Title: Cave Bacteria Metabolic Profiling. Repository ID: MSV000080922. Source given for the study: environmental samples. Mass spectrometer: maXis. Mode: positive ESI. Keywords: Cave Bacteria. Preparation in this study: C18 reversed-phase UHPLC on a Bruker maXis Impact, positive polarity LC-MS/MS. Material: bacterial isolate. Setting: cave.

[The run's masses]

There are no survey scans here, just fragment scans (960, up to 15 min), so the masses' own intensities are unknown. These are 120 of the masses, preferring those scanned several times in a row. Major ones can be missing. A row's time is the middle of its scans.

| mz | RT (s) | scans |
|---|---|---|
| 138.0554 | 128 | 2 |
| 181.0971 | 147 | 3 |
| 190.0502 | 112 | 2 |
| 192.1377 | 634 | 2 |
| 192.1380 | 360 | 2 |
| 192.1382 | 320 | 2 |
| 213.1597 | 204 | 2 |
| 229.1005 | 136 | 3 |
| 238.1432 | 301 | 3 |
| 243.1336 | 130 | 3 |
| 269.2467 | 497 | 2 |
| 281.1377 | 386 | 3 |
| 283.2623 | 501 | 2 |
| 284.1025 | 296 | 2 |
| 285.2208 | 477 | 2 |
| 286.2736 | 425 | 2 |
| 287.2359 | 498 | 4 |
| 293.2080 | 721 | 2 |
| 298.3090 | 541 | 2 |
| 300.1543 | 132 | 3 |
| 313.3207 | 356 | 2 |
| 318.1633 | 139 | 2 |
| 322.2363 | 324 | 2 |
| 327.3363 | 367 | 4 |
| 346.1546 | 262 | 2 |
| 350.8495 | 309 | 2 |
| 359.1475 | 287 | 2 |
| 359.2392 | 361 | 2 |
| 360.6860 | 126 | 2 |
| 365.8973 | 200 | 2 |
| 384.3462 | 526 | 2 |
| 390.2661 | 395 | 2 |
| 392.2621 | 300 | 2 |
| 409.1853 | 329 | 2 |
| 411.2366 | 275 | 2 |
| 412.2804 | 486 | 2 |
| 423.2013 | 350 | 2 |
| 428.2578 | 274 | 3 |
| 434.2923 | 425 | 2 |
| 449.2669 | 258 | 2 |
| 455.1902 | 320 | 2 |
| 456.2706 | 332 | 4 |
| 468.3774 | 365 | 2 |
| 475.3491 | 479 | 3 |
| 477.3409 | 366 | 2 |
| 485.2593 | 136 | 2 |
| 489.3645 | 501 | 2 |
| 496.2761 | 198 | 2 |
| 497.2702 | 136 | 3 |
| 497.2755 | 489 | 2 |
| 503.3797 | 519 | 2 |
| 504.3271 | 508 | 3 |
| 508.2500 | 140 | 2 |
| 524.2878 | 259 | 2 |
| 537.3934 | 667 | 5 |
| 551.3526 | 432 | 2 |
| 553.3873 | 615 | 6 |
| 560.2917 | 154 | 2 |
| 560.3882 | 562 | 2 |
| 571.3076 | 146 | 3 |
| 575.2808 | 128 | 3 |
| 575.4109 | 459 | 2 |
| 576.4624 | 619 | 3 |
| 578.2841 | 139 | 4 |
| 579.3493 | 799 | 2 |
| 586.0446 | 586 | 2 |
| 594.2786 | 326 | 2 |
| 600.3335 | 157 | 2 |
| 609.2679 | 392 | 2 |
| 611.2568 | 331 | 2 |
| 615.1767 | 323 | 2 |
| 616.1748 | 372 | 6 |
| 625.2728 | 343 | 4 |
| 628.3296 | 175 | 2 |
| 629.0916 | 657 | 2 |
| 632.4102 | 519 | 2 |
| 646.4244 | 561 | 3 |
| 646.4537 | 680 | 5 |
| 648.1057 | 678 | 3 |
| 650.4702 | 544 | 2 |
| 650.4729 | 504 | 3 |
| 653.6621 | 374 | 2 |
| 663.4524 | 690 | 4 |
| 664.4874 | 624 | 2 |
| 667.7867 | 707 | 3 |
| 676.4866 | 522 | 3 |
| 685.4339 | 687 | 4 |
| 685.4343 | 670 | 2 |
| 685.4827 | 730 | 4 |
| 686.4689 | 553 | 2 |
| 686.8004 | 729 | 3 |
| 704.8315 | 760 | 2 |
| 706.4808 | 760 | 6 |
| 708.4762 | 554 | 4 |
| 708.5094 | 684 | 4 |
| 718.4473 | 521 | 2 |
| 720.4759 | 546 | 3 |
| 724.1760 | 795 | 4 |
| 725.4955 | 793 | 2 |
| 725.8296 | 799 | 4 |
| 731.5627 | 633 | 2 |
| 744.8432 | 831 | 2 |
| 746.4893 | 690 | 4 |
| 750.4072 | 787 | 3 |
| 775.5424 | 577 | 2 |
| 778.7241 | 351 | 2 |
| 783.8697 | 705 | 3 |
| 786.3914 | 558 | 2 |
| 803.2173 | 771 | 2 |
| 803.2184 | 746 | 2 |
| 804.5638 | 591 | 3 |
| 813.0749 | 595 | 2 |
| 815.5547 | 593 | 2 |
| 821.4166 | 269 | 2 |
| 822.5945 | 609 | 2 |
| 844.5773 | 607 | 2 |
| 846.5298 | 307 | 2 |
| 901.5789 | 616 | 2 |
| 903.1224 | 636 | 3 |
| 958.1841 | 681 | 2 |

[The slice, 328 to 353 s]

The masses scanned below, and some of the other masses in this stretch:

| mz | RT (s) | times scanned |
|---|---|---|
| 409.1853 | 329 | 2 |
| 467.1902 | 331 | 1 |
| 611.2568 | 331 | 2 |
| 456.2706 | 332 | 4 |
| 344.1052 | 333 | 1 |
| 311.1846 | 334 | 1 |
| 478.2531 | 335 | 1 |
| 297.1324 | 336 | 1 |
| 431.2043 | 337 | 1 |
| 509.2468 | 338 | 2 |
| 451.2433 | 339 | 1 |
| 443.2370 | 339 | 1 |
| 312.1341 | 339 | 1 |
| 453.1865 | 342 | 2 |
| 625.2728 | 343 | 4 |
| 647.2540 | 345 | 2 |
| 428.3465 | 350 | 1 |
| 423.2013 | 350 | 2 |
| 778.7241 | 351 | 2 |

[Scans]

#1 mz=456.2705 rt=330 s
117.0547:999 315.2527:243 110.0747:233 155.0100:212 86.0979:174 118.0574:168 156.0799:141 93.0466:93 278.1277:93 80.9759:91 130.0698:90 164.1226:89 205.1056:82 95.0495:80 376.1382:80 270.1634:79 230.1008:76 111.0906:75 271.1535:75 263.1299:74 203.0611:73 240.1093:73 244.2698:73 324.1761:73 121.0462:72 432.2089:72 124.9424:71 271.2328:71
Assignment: Tentatively the lipid LPE 15:0;O (C20H42NO8P, [M+H]+). A better scan would help confirm this. Confidence 0.73.
Peak formulas, by exact mass: 86.0979 C5H12N+; 95.0495 C6H7O+; 117.0547 C5H9O3+; 155.0100 C3H8O5P+; 205.1056 C9H17O5+; 230.1008 C10H16NO5+; 315.2527 C18H35O4+ (loss of C2H8NO4P)

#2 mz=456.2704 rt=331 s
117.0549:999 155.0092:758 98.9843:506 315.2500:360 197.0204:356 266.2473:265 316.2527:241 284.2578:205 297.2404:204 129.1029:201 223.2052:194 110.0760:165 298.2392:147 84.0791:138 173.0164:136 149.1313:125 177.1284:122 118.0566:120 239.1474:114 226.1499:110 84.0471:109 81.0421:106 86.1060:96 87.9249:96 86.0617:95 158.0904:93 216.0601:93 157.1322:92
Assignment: Tentatively the lipid LPE 15:0;O (C20H42NO8P, [M+H]+). A better scan would help confirm this. Confidence 0.73.
Peak formulas, by exact mass: 84.0791 C5H10N+; 86.0617 C4H8NO+; 98.9843 H4O4P+; 117.0549 C5H9O3+; 149.1313 C11H17+; 155.0092 C3H8O5P+; 177.1284 C12H17O+; 197.0204 C5H10O6P+; 223.2052 C15H27O+; 266.2473 C17H32NO+; 284.2578 C17H34NO2+ (loss of C3H9O6P); 297.2404 C18H33O3+; 298.2392 C17H32NO3+; 315.2500 C18H35O4+ (loss of C2H8NO4P)

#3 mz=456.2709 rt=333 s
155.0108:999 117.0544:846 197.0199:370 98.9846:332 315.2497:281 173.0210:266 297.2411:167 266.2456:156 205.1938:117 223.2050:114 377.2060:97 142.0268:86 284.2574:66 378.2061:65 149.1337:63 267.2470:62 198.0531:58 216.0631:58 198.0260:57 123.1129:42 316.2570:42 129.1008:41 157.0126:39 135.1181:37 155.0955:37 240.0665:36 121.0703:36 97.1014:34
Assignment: Tentatively the lipid LPE 15:0;O (C20H42NO8P, [M+H]+). Confidence 0.76.
Peak formulas, by exact mass: 98.9846 H4O4P+; 117.0544 C5H9O3+; 149.1337 C11H17+; 173.0210 C3H10O6P+; 197.0199 C5H10O6P+; 205.1938 C15H25+; 223.2050 C15H27O+; 266.2456 C17H32NO+; 284.2574 C17H34NO2+ (loss of C3H9O6P); 297.2411 C18H33O3+; 315.2497 C18H35O4+ (loss of C2H8NO4P); 377.2060 C18H34O6P+; 378.2061 C17H33NO6P+

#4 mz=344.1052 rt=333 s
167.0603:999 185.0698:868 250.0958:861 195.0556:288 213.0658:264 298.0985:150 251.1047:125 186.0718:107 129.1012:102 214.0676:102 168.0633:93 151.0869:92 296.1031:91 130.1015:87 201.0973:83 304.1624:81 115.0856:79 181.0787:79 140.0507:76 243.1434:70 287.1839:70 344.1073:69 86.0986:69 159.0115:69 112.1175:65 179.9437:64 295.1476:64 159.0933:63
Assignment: Mass differences fit CH2O2 to 298.0985. Low-mass fragments fit 115.0856 C5H11N2O+. No formula scored well. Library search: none.

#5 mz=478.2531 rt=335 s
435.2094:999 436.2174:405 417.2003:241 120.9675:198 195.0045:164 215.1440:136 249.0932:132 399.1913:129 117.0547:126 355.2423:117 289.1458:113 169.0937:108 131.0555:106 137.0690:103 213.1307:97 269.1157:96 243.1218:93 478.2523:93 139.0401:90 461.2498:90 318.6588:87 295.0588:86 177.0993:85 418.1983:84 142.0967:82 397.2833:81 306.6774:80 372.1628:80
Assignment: Elutes with scan 1, and the two masses fit one molecule, C20H42NO8P, as [M+H]+ there and [M+Na]+ here. Going by this scan only: No formula scored well. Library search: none.

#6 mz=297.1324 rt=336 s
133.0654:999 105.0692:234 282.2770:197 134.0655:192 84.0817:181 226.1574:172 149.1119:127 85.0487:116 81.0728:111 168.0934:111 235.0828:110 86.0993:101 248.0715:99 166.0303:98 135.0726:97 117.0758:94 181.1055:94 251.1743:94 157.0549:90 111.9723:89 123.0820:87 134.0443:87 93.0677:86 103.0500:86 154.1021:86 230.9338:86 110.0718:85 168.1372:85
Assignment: Low-mass fragments fit 123.0820 C8H11O+, 84.0817 C5H10N+. Commonly read as 84.0817 (lysine or pipecolate immonium), though other structures fit. No formula scored well. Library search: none.

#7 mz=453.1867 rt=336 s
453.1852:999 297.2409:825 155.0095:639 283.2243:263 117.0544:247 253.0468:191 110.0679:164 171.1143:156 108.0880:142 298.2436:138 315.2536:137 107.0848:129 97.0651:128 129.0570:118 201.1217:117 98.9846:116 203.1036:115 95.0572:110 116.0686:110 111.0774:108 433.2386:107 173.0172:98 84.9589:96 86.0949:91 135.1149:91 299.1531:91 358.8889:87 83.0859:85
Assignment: Low-mass fragments fit 86.0949 C5H12N+, 83.0859 C6H11+. No formula scored well. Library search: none.

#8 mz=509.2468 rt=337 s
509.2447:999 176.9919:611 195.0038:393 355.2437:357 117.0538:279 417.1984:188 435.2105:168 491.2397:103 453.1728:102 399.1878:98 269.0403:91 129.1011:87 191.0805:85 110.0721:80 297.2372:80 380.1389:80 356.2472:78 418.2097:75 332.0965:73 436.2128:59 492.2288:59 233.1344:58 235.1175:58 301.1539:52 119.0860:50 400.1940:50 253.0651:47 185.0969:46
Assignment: Mass differences fit H2O to 491.2397. Low-mass fragments fit 117.0538 C5H9O3+. No formula scored well. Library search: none.

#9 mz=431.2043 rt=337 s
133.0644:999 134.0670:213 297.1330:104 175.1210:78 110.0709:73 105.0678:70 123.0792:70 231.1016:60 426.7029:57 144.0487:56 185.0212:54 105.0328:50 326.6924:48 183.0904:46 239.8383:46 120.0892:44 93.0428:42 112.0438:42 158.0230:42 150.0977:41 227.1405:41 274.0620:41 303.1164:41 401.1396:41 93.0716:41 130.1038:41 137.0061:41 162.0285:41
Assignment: Ion formula probably C24H31O7+. A better scan would help confirm this. Confidence 0.77.
Peak formulas, by exact mass: 93.0716 C7H9+; 105.0328 C7H5O+; 123.0792 C8H11O+; 133.0644 C9H9O+; 137.0061 C3H5O6+; 227.1405 C16H19O+; 231.1016 C14H15O3+; 297.1330 C15H21O6+ (loss of C9H10O)

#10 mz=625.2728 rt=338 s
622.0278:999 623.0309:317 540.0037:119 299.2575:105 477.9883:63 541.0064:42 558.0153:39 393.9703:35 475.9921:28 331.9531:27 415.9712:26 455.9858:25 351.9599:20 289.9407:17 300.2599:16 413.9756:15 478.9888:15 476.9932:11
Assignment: Ion formula probably C24H51O14P2+. A better scan would help confirm this. Some main peaks are unassigned, so the spectrum may be mixed.

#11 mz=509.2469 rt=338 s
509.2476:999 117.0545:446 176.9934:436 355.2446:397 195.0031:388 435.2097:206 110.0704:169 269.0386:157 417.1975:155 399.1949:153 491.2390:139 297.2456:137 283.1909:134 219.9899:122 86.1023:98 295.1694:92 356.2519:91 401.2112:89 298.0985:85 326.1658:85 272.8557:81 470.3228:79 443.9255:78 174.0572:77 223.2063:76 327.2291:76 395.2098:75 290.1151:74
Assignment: Mass differences fit H2O to 491.2390. Candidate ion formulas, none certain: C23H38N2NaO9+ 0.14. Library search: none.

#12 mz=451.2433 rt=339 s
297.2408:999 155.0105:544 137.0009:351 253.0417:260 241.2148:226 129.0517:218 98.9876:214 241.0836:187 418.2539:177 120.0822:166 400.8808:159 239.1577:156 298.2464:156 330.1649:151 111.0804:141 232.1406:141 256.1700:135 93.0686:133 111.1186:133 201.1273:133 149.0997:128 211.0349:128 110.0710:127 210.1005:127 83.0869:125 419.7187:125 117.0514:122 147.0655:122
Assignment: Low-mass fragments fit 111.1186 C8H15+, 83.0869 C6H11+. No formula scored well. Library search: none.

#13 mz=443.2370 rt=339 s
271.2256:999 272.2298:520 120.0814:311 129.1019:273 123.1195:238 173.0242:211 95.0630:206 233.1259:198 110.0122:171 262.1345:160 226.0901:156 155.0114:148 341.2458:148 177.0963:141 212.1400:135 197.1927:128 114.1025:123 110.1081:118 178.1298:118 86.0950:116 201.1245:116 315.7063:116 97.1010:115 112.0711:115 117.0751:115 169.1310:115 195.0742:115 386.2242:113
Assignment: Low-mass fragments fit 97.1010 C7H13+, 86.0950 C5H12N+. Candidate ion formulas, none certain: C25H35N2O3S+ 0.09. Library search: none.

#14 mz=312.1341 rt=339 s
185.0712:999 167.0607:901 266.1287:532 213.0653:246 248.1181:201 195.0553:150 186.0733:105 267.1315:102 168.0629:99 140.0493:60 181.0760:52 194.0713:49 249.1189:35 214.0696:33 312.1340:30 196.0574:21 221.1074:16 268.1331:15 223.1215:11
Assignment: Tentatively CC(C)C(NC(=O)c1cc2c(cn1)[nH]c1ccccc12)C(=O)O (C17H17N3O3, [M+H]+). Confidence 0.58.
Peak formulas, by exact mass: 140.0493 C10H6N+ (loss of C7H12N2O3); 167.0607 C11H7N2+ (loss of C6H11NO3); 181.0760 C12H9N2+ (loss of C5H9NO3); 185.0712 C11H9N2O+ (loss of C6H9NO2); 194.0713 C12H8N3+ (loss of C5H10O3); 195.0553 C12H7N2O+ (loss of C5H11NO2); 213.0653 C12H9N2O2+ (loss of C5H9NO); 248.1181 C16H14N3+ (loss of CH2O2 + H2O); 266.1287 C16H16N3O+ (loss of CH2O2); 312.1340 C17H18N3O3+ (precursor)
Chance of each structure for C17H17N3O3 [M+H]+: CC(C)C(NC(=O)c1cc2c(cn1)[nH]c1ccccc12)C(=O)O, p=0.58; CC(C)C(NC(=O)c1nccc2c1[nH]c1ccccc12)C(=O)O (in silico), p=0.05; not listed, p=0.37

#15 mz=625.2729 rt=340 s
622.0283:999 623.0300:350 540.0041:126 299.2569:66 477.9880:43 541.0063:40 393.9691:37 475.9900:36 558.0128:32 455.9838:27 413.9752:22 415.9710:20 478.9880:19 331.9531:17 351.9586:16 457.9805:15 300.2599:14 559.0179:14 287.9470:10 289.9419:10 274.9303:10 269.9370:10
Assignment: Ion formula probably C24H51O14P2+. A better scan would help confirm this. Some main peaks are unassigned, so the spectrum may be mixed.

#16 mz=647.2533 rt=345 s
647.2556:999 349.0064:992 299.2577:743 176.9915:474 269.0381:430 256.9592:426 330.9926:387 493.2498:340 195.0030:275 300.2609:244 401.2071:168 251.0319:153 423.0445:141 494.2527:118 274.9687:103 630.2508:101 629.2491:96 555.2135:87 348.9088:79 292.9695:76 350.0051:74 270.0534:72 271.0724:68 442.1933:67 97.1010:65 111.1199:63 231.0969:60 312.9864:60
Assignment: Likely formula C24H50O14P2 ([M+Na]+, ion C24H50NaO14P2+). Confidence 0.77.
Peak formulas, by exact mass: 97.1010 C7H13+; 176.9915 C3H7NaO5P+; 299.2577 C18H35O3+; 401.2071 C18H35NaO6P+; 629.2491 C24H48NaO13P2+ (loss of H2O); 647.2556 C24H50NaO14P2+ (precursor)
Chance of each structure for C24H50O14P2 [M+Na]+: CCC(C)CCCCCCCCCCC(=O)OCC(O)COP(=O)(O)OCC(O)COP(=O)(O)OCC(O)CO (in silico), p=0.07; CCCCCCCCCCCCCCC(=O)OCC(O)COP(=O)(O)OCC(O)COP(=O)(O)OCC(O)CO (in silico), p=0.03; not listed, p=0.90

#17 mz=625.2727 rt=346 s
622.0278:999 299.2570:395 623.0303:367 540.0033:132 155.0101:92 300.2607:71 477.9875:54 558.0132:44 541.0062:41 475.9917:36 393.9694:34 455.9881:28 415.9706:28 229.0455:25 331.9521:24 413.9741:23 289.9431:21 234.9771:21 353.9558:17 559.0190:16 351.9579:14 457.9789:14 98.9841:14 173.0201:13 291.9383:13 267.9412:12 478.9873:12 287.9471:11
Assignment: Comes out with scan 16, and together they fit one molecule, C24H50O14P2, as [M+Na]+ there and [M+H]+ here. So this ion is probably C24H51O14P2+.

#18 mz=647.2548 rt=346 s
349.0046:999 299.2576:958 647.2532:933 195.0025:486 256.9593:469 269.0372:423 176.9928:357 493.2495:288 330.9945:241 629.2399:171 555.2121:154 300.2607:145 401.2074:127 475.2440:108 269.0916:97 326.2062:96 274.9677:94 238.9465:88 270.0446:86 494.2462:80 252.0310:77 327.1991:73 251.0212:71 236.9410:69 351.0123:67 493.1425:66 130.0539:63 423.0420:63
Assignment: Likely formula C24H50O14P2 ([M+Na]+, ion C24H50NaO14P2+). Confidence 0.76.
Peak formulas, by exact mass: 195.0025 C3H9NaO6P+; 238.9465 C3H6NaO7P2+; 299.2576 C18H35O3+; 401.2074 C18H35NaO6P+; 629.2399 C24H48NaO13P2+ (loss of H2O); 647.2532 C24H50NaO14P2+ (precursor)
Chance of each structure for C24H50O14P2 [M+Na]+: CCC(C)CCCCCCCCCCC(=O)OCC(O)COP(=O)(O)OCC(O)COP(=O)(O)OCC(O)CO (in silico), p=0.07; CCCCCCCCCCCCCCC(=O)OCC(O)COP(=O)(O)OCC(O)COP(=O)(O)OCC(O)CO (in silico), p=0.03; not listed, p=0.90

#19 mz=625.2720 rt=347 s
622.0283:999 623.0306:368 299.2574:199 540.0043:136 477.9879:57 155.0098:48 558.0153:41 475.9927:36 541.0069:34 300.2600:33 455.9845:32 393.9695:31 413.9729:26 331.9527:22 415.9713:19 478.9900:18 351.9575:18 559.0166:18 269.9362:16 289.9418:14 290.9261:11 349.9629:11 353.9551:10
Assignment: Appears at about the same time as scan 16, and the two masses fit one molecule, C24H50O14P2, as [M+Na]+ there and [M+H]+ here. That would make the ion C24H51O14P2+.

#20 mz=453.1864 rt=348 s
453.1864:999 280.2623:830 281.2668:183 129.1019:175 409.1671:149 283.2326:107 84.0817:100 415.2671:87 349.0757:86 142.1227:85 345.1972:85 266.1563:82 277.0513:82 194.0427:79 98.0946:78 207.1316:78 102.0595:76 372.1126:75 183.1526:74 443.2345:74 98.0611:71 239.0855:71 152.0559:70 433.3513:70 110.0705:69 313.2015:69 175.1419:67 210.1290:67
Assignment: Low-mass fragments fit 98.0946 C6H12N+, 84.0817 C5H10N+. No formula scored well. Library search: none.

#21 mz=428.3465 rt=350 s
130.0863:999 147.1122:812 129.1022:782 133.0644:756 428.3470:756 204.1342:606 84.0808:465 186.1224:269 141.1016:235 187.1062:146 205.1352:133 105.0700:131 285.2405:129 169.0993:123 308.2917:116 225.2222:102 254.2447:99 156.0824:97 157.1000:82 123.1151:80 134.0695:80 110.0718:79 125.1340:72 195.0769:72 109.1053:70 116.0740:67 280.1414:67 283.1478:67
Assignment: Ion formula probably C23H46N3O4+. Confidence 0.58.
Peak formulas, by exact mass: 84.0808 C5H10N+; 105.0700 C8H9+; 110.0718 C5H8N3+; 123.1151 C9H15+; 125.1340 C9H17+; 129.1022 C6H13N2O+; 130.0863 C6H12NO2+; 133.0644 C9H9O+; 141.1016 C7H13N2O+; 147.1122 C6H15N2O2+; 156.0824 C11H10N+; 157.1000 C12H13+; 169.0993 C13H13+; 186.1224 C8H16N3O2+; 187.1062 C8H15N2O3+; 195.0769 C9H11N2O3+; 204.1342 C8H18N3O3+; 225.2222 C15H29O+; 254.2447 C16H32NO+ (loss of C7H14N2O3); 285.2405 C17H33O3+ (loss of C6H13N3O); 308.2917 C20H38NO+ (loss of C3H8N2O3); 428.3470 C23H46N3O4+ (precursor)
Chance of each structure for C23H45N3O4 [M+H]+: CCCCCCCCCCCCCC(=O)NC(C)C(=O)NC(CCCCN)C(=O)O, p=0.11; CC(C)CCCCCCCCCCCC(=O)NCC(=O)NC(CCCCN)C(=O)O (in silico), p=0.05; CCCCCCCCCCCC(=O)NC(C(=O)NC(CCCCN)C(=O)O)C(C)C (in silico), p=0.03; CCC(C)CCCCCCCCCCC(=O)NCC(=O)NC(CCCCN)C(=O)O (in silico), p=0.03; not listed, p=0.78

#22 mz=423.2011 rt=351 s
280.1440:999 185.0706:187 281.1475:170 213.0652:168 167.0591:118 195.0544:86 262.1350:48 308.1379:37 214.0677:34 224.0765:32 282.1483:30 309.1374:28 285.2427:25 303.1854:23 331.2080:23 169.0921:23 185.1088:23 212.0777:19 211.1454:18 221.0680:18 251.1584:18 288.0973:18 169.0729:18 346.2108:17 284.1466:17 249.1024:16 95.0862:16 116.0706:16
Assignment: Tentatively CC(C)CC(NC(=O)c1cc2c(cn1)[nH]c1ccccc12)C(=O)N1CCCC1C(=O)O or a related isomer (C23H26N4O4, [M+H]+). Confidence 0.65.
Peak formulas, by exact mass: 167.0591 C11H7N2+; 185.0706 C11H9N2O+; 195.0544 C12H7N2O+; 213.0652 C12H9N2O2+; 262.1350 C17H16N3+ (loss of C6H11NO4); 280.1440 C17H18N3O+ (loss of C6H9NO3)

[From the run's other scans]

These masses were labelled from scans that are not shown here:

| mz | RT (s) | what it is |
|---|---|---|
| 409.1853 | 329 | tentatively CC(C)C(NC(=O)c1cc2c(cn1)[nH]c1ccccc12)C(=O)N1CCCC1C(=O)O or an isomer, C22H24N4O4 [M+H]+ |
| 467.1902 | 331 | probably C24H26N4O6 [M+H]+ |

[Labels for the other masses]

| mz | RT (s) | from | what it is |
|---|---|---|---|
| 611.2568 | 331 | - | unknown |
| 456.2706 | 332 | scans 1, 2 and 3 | tentatively LPE 15:0;O, C20H42NO8P [M+H]+ |
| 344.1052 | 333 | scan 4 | unknown |
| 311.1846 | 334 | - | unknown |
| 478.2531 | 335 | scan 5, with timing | probably [M+Na]+ of the molecule that gives 456.2706 (tentatively LPE 15:0;O) |
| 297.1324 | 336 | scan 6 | unknown |
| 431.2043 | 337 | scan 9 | tentatively C24H31O7+ |
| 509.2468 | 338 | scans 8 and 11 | unknown |
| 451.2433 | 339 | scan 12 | unknown |
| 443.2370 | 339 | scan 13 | unknown |
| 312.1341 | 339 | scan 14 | tentatively CC(C)C(NC(=O)c1cc2c(cn1)[nH]c1ccccc12)C(=O)O, C17H17N3O3 [M+H]+ |
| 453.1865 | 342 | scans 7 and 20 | unknown |
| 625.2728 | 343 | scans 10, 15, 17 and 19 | probably C24H50O14P2 [M+H]+ (the spectrum may be mixed) |
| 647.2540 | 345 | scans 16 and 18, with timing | probably [M+Na]+ of the molecule that gives 625.2728 (C24H50O14P2) |
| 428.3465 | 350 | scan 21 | tentatively C23H46N3O4+ |
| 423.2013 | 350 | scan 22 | tentatively CC(C)CC(NC(=O)c1cc2c(cn1)[nH]c1ccccc12)C(=O)N1CCCC1C(=O)O or an isomer, C23H26N4O4 [M+H]+ |
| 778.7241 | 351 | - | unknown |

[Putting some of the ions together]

- At 332 s, 2 masses probably come from one molecule, tentatively LPE 15:0;O (C20H42NO8P): 456.2706 [M+H]+ and 478.2531 [M+Na]+.
- At 343 s, 2 masses probably come from one molecule, C24H50O14P2: 625.2728 [M+H]+ and 647.2540 [M+Na]+.